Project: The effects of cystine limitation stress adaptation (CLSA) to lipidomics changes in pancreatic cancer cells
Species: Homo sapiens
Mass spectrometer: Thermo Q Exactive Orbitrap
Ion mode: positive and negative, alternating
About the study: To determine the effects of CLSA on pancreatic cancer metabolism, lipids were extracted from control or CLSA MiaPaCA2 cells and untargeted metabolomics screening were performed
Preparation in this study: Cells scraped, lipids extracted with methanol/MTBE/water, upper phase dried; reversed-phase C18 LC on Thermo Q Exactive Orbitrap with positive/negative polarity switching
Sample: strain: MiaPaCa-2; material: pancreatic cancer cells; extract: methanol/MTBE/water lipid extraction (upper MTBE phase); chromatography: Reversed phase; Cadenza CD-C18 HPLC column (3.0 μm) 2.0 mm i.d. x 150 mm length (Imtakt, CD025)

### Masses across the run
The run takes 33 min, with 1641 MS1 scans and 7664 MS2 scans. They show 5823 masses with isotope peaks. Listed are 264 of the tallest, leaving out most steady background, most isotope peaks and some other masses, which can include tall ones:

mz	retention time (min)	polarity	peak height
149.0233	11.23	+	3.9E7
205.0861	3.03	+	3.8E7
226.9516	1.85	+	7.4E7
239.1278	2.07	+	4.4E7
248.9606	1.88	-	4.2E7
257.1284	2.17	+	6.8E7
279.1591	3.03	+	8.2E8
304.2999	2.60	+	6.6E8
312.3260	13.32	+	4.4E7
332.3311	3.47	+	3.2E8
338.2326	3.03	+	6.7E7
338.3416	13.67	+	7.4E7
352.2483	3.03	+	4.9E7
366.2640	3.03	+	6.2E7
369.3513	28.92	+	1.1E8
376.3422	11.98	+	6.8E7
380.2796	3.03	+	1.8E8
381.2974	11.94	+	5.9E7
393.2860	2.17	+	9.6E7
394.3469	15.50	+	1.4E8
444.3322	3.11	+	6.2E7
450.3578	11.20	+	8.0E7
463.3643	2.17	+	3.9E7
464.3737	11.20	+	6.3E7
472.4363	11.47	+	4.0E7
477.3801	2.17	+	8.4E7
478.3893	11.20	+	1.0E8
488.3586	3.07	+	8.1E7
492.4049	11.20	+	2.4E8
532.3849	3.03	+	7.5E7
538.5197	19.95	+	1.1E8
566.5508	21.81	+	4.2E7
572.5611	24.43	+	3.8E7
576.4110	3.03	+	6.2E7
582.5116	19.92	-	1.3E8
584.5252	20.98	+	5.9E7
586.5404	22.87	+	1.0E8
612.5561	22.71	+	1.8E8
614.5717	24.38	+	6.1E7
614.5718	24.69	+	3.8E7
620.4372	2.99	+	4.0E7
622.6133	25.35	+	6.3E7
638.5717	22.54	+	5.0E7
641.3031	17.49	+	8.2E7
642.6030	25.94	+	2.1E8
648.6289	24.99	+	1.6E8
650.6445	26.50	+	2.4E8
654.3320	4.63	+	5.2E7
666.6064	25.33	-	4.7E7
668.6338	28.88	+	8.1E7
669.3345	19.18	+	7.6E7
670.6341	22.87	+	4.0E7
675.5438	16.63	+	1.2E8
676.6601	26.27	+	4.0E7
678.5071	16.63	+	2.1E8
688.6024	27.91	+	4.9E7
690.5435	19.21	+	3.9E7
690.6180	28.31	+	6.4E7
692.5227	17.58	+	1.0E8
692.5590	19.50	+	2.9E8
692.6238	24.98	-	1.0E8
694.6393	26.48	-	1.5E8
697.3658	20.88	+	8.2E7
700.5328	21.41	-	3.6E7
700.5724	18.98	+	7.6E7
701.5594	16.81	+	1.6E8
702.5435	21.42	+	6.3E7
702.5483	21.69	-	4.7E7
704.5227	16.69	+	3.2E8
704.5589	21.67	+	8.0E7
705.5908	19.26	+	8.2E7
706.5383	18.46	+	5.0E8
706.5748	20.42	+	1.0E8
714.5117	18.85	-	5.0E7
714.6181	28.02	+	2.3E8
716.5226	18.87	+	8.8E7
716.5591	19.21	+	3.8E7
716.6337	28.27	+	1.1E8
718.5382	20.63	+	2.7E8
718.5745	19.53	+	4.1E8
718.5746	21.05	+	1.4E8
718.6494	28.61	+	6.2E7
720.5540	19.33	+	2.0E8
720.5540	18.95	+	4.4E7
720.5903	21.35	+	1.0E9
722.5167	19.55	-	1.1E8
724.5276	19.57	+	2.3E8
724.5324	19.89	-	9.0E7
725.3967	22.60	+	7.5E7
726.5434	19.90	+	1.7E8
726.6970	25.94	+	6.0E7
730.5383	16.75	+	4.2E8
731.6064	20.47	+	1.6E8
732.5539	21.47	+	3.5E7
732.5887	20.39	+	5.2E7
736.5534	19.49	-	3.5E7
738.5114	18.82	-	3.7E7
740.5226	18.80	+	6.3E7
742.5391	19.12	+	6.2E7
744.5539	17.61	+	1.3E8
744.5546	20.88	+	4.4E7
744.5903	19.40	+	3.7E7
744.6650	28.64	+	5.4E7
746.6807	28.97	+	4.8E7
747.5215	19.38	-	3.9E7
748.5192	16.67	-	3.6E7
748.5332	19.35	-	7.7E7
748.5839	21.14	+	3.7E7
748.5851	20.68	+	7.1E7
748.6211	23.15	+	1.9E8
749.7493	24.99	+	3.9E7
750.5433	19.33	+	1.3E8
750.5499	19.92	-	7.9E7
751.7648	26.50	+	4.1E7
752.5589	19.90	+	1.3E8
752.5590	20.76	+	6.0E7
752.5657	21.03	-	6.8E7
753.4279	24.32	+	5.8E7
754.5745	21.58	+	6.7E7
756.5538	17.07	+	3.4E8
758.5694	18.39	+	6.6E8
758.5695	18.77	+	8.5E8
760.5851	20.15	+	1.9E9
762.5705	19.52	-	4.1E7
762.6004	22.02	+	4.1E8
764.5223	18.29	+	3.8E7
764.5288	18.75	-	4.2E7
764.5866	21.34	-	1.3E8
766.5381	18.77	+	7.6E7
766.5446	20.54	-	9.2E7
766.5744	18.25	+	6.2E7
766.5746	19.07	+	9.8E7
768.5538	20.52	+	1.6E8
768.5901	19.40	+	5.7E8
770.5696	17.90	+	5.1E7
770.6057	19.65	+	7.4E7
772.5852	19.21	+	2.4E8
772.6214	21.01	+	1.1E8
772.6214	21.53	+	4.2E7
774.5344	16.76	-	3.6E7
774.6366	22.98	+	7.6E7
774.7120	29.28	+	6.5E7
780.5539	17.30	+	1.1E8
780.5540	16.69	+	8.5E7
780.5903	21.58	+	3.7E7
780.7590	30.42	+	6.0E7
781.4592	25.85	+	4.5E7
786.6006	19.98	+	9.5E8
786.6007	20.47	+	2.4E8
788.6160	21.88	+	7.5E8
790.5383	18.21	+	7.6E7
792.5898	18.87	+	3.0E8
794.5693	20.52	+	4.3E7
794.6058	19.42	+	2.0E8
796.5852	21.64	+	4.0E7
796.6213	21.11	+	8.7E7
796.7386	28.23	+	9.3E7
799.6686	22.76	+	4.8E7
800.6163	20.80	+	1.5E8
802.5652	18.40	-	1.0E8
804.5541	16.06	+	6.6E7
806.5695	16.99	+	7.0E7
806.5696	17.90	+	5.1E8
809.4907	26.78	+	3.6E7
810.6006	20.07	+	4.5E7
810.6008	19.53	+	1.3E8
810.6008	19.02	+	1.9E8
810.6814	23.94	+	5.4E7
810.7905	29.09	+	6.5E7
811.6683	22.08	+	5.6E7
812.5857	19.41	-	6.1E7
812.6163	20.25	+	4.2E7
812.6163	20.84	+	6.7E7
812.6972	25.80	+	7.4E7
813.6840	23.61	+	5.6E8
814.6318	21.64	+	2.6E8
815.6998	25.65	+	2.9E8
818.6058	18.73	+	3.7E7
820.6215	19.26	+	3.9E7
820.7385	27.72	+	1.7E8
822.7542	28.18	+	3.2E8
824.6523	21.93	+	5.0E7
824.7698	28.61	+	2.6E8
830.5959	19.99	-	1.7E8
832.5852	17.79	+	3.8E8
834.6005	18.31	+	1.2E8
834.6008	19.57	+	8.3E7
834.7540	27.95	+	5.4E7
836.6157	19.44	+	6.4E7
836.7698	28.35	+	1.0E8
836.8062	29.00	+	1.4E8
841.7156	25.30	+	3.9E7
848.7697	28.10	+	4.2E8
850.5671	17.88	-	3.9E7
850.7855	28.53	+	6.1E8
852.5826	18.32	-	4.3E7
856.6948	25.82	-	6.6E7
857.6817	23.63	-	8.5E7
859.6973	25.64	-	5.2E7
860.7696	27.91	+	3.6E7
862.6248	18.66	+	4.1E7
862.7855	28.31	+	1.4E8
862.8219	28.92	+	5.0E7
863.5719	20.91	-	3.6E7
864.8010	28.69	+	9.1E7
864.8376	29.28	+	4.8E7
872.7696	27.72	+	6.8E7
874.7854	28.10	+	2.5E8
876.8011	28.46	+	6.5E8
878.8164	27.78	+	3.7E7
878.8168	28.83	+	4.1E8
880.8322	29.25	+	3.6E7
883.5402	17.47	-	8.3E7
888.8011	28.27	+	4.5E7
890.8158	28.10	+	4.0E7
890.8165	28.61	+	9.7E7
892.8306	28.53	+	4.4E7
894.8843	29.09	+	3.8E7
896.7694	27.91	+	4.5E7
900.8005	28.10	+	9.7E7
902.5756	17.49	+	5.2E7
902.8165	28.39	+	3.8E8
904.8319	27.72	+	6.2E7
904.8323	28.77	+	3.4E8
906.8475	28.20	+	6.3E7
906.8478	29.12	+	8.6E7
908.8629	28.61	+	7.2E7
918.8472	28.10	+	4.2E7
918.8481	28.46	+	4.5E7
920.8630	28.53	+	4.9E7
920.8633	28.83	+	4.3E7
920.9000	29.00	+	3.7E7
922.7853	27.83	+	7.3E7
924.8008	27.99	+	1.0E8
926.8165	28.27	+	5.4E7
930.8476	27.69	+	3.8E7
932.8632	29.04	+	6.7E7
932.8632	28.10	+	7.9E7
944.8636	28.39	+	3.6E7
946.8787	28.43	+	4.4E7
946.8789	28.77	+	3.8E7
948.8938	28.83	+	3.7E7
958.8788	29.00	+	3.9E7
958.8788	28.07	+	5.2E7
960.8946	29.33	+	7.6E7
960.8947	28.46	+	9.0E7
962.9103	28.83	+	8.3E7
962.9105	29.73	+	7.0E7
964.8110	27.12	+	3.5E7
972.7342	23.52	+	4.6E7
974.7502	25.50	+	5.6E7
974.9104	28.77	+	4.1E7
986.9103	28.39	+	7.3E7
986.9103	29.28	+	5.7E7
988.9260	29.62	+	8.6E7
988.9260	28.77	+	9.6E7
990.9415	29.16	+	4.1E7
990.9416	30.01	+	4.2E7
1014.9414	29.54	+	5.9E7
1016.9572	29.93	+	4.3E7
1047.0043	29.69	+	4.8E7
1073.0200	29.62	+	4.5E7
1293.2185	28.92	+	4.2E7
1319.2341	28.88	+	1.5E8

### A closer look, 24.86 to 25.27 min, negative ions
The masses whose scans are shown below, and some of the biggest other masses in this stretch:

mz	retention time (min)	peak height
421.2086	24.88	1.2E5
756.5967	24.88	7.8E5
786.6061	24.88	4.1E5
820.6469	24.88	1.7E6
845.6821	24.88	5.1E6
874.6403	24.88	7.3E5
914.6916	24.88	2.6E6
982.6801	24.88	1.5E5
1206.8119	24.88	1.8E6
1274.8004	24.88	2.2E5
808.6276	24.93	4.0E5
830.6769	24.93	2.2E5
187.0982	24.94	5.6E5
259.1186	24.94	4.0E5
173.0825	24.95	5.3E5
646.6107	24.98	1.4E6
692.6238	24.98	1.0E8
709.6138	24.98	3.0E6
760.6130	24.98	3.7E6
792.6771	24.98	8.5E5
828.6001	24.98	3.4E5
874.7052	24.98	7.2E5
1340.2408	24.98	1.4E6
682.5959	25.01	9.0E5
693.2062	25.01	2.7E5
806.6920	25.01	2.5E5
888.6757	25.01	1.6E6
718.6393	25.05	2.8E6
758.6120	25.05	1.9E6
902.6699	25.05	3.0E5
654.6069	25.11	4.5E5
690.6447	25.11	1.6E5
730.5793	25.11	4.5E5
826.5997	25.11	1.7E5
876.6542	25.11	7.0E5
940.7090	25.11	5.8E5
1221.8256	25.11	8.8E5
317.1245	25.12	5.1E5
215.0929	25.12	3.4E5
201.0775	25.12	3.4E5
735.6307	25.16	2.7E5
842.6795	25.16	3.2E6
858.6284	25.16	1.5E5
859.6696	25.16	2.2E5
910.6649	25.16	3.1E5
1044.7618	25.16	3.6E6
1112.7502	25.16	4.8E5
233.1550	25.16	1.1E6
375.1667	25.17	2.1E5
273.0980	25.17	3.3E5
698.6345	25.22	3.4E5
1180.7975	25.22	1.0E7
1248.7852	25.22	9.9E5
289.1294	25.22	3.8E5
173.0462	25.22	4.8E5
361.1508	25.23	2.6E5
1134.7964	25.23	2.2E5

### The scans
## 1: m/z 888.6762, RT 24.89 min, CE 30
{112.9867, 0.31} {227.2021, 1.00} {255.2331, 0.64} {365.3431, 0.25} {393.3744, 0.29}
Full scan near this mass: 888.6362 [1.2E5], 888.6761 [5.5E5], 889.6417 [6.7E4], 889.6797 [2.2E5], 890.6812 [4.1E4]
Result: Ion formula probably C49H94NO12-. Another ion of the same compound would help confirm this. Estimated probability 0.75.
Fragment ions: 393.3744 C26H49O2-; 365.3431 C24H45O2-; 255.2331 C16H31O2-; 227.2021 C14H27O2-

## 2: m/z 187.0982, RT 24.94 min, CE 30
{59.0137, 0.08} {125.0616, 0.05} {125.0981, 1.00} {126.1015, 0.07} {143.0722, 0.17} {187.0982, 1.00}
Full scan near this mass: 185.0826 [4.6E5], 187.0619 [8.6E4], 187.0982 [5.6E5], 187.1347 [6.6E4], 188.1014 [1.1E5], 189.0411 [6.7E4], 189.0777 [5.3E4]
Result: Ion formula probably C9H15O4-. The call may need more than this one scan. Estimated probability 0.71.
Fragment ions: 187.0982 precursor; 143.0722 C7H11O3- (C2H4O lost); 125.0981 C8H13O- (CH2O3 lost); 125.0616 C7H9O2- (C2H6O2 lost); 59.0137 C2H3O2-

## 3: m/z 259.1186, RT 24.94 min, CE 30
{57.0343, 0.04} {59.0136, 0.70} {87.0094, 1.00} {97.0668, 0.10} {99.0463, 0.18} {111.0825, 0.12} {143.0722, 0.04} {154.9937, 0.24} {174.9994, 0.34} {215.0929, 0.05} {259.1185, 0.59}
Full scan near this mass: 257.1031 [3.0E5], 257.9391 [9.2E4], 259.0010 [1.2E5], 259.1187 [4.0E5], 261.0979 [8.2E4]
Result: Ion formula probably C12H19O6-. Estimated probability 0.82.
Fragment ions: 259.1185 precursor; 215.0929 C10H15O5- (C2H4O lost); 143.0722 C7H11O3-; 111.0825 C7H11O-; 97.0668 C6H9O-; 87.0094 C3H3O3-; 59.0136 C2H3O2-; 57.0343 C3H5O-

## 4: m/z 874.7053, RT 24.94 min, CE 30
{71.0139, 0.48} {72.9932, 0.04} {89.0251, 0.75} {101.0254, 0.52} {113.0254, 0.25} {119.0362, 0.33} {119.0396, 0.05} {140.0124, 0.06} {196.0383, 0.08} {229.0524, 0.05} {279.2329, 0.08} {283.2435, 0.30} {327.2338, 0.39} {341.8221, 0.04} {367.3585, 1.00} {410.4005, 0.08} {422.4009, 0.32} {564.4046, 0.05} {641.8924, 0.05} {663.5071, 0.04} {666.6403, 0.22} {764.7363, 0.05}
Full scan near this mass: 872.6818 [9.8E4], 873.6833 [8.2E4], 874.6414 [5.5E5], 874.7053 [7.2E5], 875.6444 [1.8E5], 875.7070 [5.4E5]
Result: Small ions: 89.0251 C3H5O3-, 71.0139 C3H3O2-.

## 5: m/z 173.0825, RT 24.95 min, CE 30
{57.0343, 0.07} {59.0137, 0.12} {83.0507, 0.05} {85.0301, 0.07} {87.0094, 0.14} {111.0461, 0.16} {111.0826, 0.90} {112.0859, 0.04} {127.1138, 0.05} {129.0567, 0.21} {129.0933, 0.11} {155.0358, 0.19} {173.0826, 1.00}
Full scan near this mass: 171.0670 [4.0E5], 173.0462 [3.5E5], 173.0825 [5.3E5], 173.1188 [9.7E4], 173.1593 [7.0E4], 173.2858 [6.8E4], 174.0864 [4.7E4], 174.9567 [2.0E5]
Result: C8H13O4-; most likely C8H14O4 as [M-H]-. No structure assigned. Estimated probability 0.90.
Fragment ions: 173.0826 precursor; 129.0567 C6H9O3- (C2H4O lost); 111.0826 C7H11O- (CH2O3 lost); 111.0461 C6H7O2- (C2H6O2 lost); 87.0094 C3H3O3- (C5H10O lost); 85.0301 C4H5O2- (C4H8O2 lost); 83.0507 C5H7O- (C3H6O3 lost); 59.0137 C2H3O2-; 57.0343 C3H5O-

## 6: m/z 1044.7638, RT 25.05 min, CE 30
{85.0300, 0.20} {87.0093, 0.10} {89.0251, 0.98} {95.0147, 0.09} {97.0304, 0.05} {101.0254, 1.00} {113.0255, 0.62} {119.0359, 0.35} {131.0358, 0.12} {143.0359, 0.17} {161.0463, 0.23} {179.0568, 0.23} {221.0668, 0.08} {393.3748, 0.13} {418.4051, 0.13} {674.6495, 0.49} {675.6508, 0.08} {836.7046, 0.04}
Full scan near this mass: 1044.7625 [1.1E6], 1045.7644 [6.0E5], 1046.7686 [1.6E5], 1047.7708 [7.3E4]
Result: Small ions: 95.0147 C5H3O2-, 89.0251 C3H5O3-, 87.0093 C3H3O3-, 85.0300 C4H5O2-.

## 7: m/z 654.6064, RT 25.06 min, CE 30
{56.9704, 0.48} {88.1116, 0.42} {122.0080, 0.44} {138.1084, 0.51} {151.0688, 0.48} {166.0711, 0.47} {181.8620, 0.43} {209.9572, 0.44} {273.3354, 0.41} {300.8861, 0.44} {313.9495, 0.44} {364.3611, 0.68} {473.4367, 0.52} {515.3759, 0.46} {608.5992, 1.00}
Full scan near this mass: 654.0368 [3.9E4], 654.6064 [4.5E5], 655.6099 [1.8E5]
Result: Ion formula probably C40H80NO5-. Much of the strong signal is not assigned to this ion.

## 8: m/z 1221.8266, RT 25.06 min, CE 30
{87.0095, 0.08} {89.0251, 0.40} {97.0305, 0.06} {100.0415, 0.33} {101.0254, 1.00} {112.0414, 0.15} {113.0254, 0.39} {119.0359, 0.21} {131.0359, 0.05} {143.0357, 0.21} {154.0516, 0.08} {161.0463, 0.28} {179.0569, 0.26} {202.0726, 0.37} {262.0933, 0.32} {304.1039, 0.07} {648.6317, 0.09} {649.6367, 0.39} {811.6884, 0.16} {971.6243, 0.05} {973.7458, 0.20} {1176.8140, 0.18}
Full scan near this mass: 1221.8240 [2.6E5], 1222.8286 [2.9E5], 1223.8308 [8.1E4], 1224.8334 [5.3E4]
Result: C63H117N2O20-; most likely C62H116N2O18 as [M+HCOO]-. No structure assigned. This scan alone may not settle the call. Estimated probability 0.91.
Fragment ions: 971.6243 C47H91N2O18-; 304.1039 C12H18NO8-; 262.0933 C10H16NO7-; 202.0726 C8H12NO5-; 179.0569 C6H11O6-; 161.0463 C6H9O5-; 154.0516 C7H8NO3-; 143.0357 C6H7O4-; 131.0359 C5H7O4-; 119.0359 C4H7O4-; 113.0254 C5H5O3-; 112.0414 C5H6NO2-; 101.0254 C4H5O3-; 100.0415 C4H6NO2-; 97.0305 C5H5O2-; 89.0251 C3H5O3-; 87.0095 C3H3O3-
Possible structures for C62H116N2O18 [M+HCOO]- (probability): GA2 d18:1/24:0, CCCCCCCCCCCCCC=CC(O)C(COC1OC(CO)C(OC2OC(CO)C(OC3OC(CO)C(O)C(O)C3NC(C)=O)C(O)C2O)C(O)C1O)NC(=O)CCCCCCCCCCCCCCCCCCCCCCC 15%; GA2 d20:1/22:0, CCCCCCCCCCCCCCCC=CC(O)C(COC1OC(CO)C(OC2OC(CO)C(OC3OC(CO)C(O)C(O)C3NC(C)=O)C(O)C2O)C(O)C1O)NC(=O)CCCCCCCCCCCCCCCCCCCCC 4%; other 81%

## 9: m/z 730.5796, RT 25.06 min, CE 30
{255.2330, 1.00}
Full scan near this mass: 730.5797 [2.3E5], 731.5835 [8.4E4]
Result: C41H81NO7P-; most likely C41H82NO7P as [M-H]-. No structure assigned. This scan alone may not settle the call. Estimated probability 0.87.
Fragment ions: 255.2330 C16H31O2-

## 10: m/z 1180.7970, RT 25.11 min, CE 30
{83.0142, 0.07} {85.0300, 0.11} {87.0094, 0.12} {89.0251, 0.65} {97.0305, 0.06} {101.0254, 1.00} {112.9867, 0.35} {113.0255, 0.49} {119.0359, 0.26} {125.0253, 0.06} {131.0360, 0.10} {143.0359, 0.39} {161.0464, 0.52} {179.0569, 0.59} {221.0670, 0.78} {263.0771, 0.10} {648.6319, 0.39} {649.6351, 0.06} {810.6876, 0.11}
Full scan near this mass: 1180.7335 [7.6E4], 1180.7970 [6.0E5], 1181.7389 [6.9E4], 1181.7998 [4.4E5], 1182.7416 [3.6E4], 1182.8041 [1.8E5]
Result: C61H114NO20-; most likely C60H113NO18 as [M+HCOO]-. No structure assigned. Estimated probability 0.94. Class: Sphingolipids.
Fragment ions: 810.6876 C48H92NO8-; 263.0771 C10H15O8-; 221.0670 C8H13O7-; 179.0569 C6H11O6-; 161.0464 C6H9O5-; 143.0359 C6H7O4-; 131.0360 C5H7O4-; 125.0253 C6H5O3-; 119.0359 C4H7O4-; 113.0255 C5H5O3-; 101.0254 C4H5O3-; 97.0305 C5H5O2-; 89.0251 C3H5O3-; 87.0094 C3H3O3-; 85.0300 C4H5O2-; 83.0142 C4H3O2-
Possible structures for C60H113NO18 [M+HCOO]- (probability): CCCCCCCCCCCCCC=CC(O)C(COC1OC(CO)C(OC2OC(CO)C(OC3OC(CO)C(O)C(O)C3O)C(O)C2O)C(O)C1O)NC(=O)CCCCCCCCCCCCCCCCCCCCCCC 7%; CCCCCCCCCCCCCC=CC(O)C(COC1OC(CO)C(O)C(OC2OC(CO)C(O)C(O)C2O)C1OC1OC(CO)C(O)C(O)C1O)NC(=O)CCCCCCCCCCCCCCCCCCCCCCC 6%; CCCCCCCCCCCCCC=CC(O)C(COC1OC(COC2OC(CO)C(OC3OC(CO)C(O)C(O)C3O)C(O)C2O)C(O)C(O)C1O)NC(=O)CCCCCCCCCCCCCCCCCCCCCCC 5%; other 82%

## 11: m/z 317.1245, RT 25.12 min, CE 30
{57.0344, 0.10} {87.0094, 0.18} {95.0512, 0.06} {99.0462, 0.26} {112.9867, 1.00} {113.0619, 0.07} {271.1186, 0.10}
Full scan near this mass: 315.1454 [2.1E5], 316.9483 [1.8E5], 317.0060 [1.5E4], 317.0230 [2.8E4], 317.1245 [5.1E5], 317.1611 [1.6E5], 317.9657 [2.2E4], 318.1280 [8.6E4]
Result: Ion formula probably C14H21O8-. The call may need more than this one scan.

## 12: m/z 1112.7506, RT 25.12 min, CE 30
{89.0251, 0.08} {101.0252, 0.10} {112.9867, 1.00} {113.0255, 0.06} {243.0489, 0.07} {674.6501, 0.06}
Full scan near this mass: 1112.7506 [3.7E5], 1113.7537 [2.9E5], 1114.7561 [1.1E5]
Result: Small ions: 101.0252 C4H5O3-, 89.0251 C3H5O3-.

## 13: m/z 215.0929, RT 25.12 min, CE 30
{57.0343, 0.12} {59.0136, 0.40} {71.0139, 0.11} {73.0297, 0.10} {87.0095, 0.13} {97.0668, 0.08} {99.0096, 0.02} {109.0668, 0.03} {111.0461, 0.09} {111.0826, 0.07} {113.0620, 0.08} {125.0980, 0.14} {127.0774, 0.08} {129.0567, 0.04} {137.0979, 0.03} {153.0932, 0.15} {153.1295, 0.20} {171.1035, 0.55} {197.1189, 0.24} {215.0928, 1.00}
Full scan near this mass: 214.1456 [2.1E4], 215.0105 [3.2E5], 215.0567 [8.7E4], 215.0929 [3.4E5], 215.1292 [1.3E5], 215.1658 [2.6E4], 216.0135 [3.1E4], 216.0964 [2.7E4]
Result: Ion formula probably C10H15O5-. Estimated probability 0.84. The spectrum may be mixed.
Fragment ions: 215.0928 precursor; 171.1035 C9H15O3- (CO2 lost); 153.0932 C9H13O2- (CH2O3 lost); 137.0979 C9H13O- (CH2O4 lost); 129.0567 C6H9O3- (C4H6O2 lost); 127.0774 C7H11O2- (C3H4O3 lost); 125.0980 C8H13O- (C2H2O4 lost); 111.0826 C7H11O-; 111.0461 C6H7O2-; 109.0668 C7H9O-; 99.0096 C4H3O3-; 97.0668 C6H9O-; 87.0095 C3H3O3-; 73.0297 C3H5O2-; 71.0139 C3H3O2-; 59.0136 C2H3O2-; 57.0343 C3H5O-

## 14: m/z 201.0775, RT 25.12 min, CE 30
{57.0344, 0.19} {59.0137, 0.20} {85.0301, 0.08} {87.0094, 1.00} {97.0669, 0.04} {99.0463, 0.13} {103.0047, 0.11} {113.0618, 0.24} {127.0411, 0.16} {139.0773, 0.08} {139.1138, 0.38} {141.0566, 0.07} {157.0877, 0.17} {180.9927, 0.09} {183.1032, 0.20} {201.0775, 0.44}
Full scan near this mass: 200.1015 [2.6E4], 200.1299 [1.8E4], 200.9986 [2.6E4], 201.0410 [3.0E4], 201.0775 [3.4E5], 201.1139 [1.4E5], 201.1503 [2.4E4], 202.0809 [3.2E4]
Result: Ion formula probably C9H13O5-. Estimated probability 0.85.
Fragment ions: 201.0775 precursor; 157.0877 C8H13O3- (CO2 lost); 141.0566 C7H9O3- (C2H4O2 lost); 139.0773 C8H11O2- (CH2O3 lost); 127.0411 C6H7O3- (C3H6O2 lost); 113.0618 C6H9O2- (C3H4O3 lost); 103.0047 C3H3O4- (C6H10O lost); 97.0669 C6H9O-; 87.0094 C3H3O3-; 85.0301 C4H5O2-; 59.0137 C2H3O2-; 57.0344 C3H5O-

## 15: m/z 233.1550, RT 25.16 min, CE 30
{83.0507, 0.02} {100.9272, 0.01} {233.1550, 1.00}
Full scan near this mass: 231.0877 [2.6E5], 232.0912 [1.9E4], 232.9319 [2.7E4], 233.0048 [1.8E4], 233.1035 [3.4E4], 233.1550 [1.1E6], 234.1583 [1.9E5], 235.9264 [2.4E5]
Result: The ion is C15H21O2-. This scan alone may not settle the call. Estimated probability 0.95.
Fragment ions: 233.1550 precursor; 83.0507 C5H7O-

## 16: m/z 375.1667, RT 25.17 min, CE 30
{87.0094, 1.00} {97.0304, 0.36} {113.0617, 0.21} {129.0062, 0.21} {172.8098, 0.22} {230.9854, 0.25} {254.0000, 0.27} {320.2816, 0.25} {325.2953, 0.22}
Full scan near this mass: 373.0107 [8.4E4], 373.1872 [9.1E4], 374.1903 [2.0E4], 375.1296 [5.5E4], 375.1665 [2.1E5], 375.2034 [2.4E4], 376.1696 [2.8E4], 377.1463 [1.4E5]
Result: Ion formula probably C17H27O9-. Estimated probability 0.62.
Fragment ions: 113.0617 C6H9O2-; 97.0304 C5H5O2-; 87.0094 C3H3O3-

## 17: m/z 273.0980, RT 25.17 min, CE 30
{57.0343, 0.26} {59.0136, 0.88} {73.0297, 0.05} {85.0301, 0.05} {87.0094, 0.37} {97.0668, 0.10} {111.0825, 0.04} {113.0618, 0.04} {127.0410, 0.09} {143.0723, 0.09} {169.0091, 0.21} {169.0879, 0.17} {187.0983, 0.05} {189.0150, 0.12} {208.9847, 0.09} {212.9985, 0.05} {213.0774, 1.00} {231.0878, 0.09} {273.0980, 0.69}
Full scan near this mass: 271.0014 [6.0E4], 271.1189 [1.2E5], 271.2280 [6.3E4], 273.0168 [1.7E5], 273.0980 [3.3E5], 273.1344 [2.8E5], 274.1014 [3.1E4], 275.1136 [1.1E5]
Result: The ion is C12H17O7-. Estimated probability 0.99.
Fragment ions: 273.0980 precursor; 231.0878 C10H15O6- (C2H2O lost); 213.0774 C10H13O5- (C2H4O2 lost); 187.0983 C9H15O4- (C3H2O3 lost); 169.0879 C9H13O3-; 143.0723 C7H11O3-; 127.0410 C6H7O3-; 113.0618 C6H9O2-; 111.0825 C7H11O-; 97.0668 C6H9O-; 87.0094 C3H3O3-; 85.0301 C4H5O2-; 73.0297 C3H5O2-; 59.0136 C2H3O2-; 57.0343 C3H5O-

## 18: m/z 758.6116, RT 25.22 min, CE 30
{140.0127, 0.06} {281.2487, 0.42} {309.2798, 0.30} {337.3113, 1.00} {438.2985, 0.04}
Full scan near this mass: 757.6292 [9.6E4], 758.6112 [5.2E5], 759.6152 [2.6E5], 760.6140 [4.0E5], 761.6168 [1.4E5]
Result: Likely the lipid PE O-38:1 (C43H86NO7P, [M-H]-). Estimated probability 0.75.
Fragment ions: 438.2985 C21H45NO6P-; 337.3113 C22H41O2-; 309.2798 C20H37O2-; 281.2487 C18H33O2-; 140.0127 C2H7NO4P-

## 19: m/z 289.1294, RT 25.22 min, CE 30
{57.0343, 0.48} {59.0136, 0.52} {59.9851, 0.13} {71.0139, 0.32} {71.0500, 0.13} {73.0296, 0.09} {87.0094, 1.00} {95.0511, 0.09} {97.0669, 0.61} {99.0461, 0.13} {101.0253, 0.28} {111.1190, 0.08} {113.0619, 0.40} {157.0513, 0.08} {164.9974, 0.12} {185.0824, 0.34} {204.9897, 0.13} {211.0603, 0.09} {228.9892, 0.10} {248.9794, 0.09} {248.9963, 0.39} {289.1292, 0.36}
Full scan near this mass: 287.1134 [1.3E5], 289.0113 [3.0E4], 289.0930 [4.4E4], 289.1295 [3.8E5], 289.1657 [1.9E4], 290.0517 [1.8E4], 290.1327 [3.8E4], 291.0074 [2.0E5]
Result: Ion formula probably C13H21O7-. Estimated probability 0.72.
Fragment ions: 289.1292 precursor; 185.0824 C9H13O4-; 157.0513 C7H9O4-; 113.0619 C6H9O2-; 111.1190 C8H15-; 101.0253 C4H5O3-; 99.0461 C5H7O2-; 97.0669 C6H9O-; 95.0511 C6H7O-; 87.0094 C3H3O3-; 73.0296 C3H5O2-; 71.0500 C4H7O-; 71.0139 C3H3O2-; 59.0136 C2H3O2-; 57.0343 C3H5O-

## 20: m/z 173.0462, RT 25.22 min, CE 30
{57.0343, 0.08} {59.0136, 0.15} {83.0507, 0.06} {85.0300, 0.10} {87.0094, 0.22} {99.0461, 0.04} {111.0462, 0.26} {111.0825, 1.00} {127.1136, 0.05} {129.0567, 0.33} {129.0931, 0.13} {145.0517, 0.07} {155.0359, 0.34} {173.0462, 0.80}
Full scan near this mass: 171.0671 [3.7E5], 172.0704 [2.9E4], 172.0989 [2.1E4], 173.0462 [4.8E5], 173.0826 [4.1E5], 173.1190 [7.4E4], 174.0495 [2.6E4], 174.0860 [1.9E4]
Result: The ion is C7H9O5-. Estimated probability 0.91. The spectrum may be mixed.
Fragment ions: 173.0462 precursor; 155.0359 C7H7O4- (H2O lost); 145.0517 C6H9O4- (CO lost); 129.0567 C6H9O3- (CO2 lost); 111.0462 C6H7O2- (CH2O3 lost); 99.0461 C5H7O2- (C2H2O3 lost); 87.0094 C3H3O3- (C4H6O2 lost); 85.0300 C4H5O2- (C3H4O3 lost); 83.0507 C5H7O- (C2H2O4 lost); 59.0136 C2H3O2-; 57.0343 C3H5O-

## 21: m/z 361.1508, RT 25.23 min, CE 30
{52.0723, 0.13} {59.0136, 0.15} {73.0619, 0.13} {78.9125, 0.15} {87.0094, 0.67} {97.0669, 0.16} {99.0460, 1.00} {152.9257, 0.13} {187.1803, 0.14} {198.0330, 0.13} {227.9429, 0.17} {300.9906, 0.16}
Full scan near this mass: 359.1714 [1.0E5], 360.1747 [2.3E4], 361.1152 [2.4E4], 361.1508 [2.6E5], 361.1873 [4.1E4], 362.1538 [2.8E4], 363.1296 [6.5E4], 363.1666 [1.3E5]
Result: Ion formula probably C16H25O9-. This scan alone may not settle the call. Estimated probability 0.69.
Fragment ions: 99.0460 C5H7O2-; 97.0669 C6H9O-; 87.0094 C3H3O3-; 59.0136 C2H3O2-

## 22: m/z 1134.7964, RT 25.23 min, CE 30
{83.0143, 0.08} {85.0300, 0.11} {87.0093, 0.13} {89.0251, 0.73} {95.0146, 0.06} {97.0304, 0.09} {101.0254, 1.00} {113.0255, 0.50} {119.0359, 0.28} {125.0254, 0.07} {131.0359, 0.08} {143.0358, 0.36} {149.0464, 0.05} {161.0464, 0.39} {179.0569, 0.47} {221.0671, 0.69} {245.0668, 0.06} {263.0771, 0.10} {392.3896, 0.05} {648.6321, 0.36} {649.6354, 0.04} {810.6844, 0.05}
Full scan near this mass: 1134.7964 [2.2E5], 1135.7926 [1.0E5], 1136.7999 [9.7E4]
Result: C60H112NO18-; most likely C60H113NO18 as [M-H]-. No structure assigned. Estimated probability 0.95. Class: Sphingolipids.
Fragment ions: 810.6844 C48H92NO8-; 648.6321 C42H82NO3-; 392.3896 C26H50NO-; 263.0771 C10H15O8-; 245.0668 C10H13O7-; 221.0671 C8H13O7-; 179.0569 C6H11O6-; 161.0464 C6H9O5-; 149.0464 C5H9O5-; 143.0358 C6H7O4-; 131.0359 C5H7O4-; 125.0254 C6H5O3-; 119.0359 C4H7O4-; 113.0255 C5H5O3-; 101.0254 C4H5O3-; 97.0304 C5H5O2-; 95.0146 C5H3O2-; 89.0251 C3H5O3-; 87.0093 C3H3O3-; 85.0300 C4H5O2-; 83.0143 C4H3O2-
Possible structures for C60H113NO18 [M-H]- (probability): CCCCCCCCCCCCCC=CC(O)C(COC1OC(CO)C(OC2OC(CO)C(OC3OC(CO)C(O)C(O)C3O)C(O)C2O)C(O)C1O)NC(=O)CCCCCCCCCCCCCCCCCCCCCCC 5%; CCCCCCCCCCCCCC=CC(O)C(COC1OC(CO)C(O)C(OC2OC(CO)C(O)C(O)C2O)C1OC1OC(CO)C(O)C(O)C1O)NC(=O)CCCCCCCCCCCCCCCCCCCCCCC 4%; CCCCCCCCCCCCCC=CC(O)C(COC1OC(COC2OC(CO)C(OC3OC(CO)C(O)C(O)C3O)C(O)C2O)C(O)C(O)C1O)NC(=O)CCCCCCCCCCCCCCCCCCCCCCC 3%; other 88%

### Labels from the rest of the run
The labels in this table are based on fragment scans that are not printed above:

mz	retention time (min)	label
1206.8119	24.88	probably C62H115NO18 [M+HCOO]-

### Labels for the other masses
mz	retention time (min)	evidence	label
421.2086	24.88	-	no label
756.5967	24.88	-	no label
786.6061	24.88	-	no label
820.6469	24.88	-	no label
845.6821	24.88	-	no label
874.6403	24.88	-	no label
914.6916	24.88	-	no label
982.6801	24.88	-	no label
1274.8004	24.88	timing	probably [M+HCOO+HCOONa]- of the molecule that gives 1206.8119 (C62H115NO18)
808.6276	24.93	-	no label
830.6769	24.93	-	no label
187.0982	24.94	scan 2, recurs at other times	tentatively C9H15O4- (perhaps background, or a peak's tail)
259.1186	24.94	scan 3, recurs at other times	tentatively C12H19O6- (perhaps background, or a peak's tail)
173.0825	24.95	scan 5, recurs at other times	probably C8H14O4 [M-H]- (perhaps background, or a peak's tail)
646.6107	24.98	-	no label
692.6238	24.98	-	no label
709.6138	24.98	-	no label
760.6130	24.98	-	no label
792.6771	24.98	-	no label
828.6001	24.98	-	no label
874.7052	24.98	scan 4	no label
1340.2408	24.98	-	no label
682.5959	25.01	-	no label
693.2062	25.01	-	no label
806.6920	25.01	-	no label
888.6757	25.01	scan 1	tentatively C49H94NO12-
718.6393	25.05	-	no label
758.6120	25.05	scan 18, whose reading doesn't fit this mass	no label
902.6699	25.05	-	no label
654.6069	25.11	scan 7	tentatively C40H80NO5- (the spectrum may be mixed)
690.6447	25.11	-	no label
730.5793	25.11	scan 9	probably C41H82NO7P [M-H]-
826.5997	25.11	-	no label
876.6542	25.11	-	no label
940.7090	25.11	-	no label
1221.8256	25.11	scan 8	probably C62H116N2O18 [M+HCOO]-
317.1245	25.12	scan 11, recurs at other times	tentatively C14H21O8- (perhaps background, or a peak's tail)
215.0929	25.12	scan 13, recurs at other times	tentatively C10H15O5- (the spectrum may be mixed) (perhaps background, or a peak's tail)
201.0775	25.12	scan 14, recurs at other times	tentatively C9H13O5- (perhaps background, or a peak's tail)
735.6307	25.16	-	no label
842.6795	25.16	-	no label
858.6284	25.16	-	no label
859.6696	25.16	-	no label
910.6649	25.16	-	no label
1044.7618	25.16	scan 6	no label
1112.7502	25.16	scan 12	no label
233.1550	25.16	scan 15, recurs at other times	probably C15H21O2- (perhaps background, or a peak's tail)
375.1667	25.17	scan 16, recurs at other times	tentatively C17H27O9- (perhaps background, or a peak's tail)
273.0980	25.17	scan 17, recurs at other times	C12H17O7- (perhaps background, or a peak's tail)
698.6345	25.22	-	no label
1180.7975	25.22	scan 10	probably C60H113NO18 [M+HCOO]-
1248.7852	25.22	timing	probably [M+HCOO+HCOONa]- of the molecule that gives 1180.7975 (C60H113NO18)
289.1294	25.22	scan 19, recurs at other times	tentatively C13H21O7- (perhaps background, or a peak's tail)
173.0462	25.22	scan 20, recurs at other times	C7H9O5- (the spectrum may be mixed) (perhaps background, or a peak's tail)
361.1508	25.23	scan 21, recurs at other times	tentatively C16H25O9- (perhaps background, or a peak's tail)
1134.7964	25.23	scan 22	probably C60H113NO18 [M-H]-

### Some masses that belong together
- At 24.88 min, 2 masses probably come from one molecule, C62H115NO18: 1206.8119 [M+HCOO]- and 1274.8004 [M+HCOO+HCOONa]-.
- At 25.22 min, 2 masses probably come from one molecule, C60H113NO18: 1180.7975 [M+HCOO]- and 1248.7852 [M+HCOO+HCOONa]-.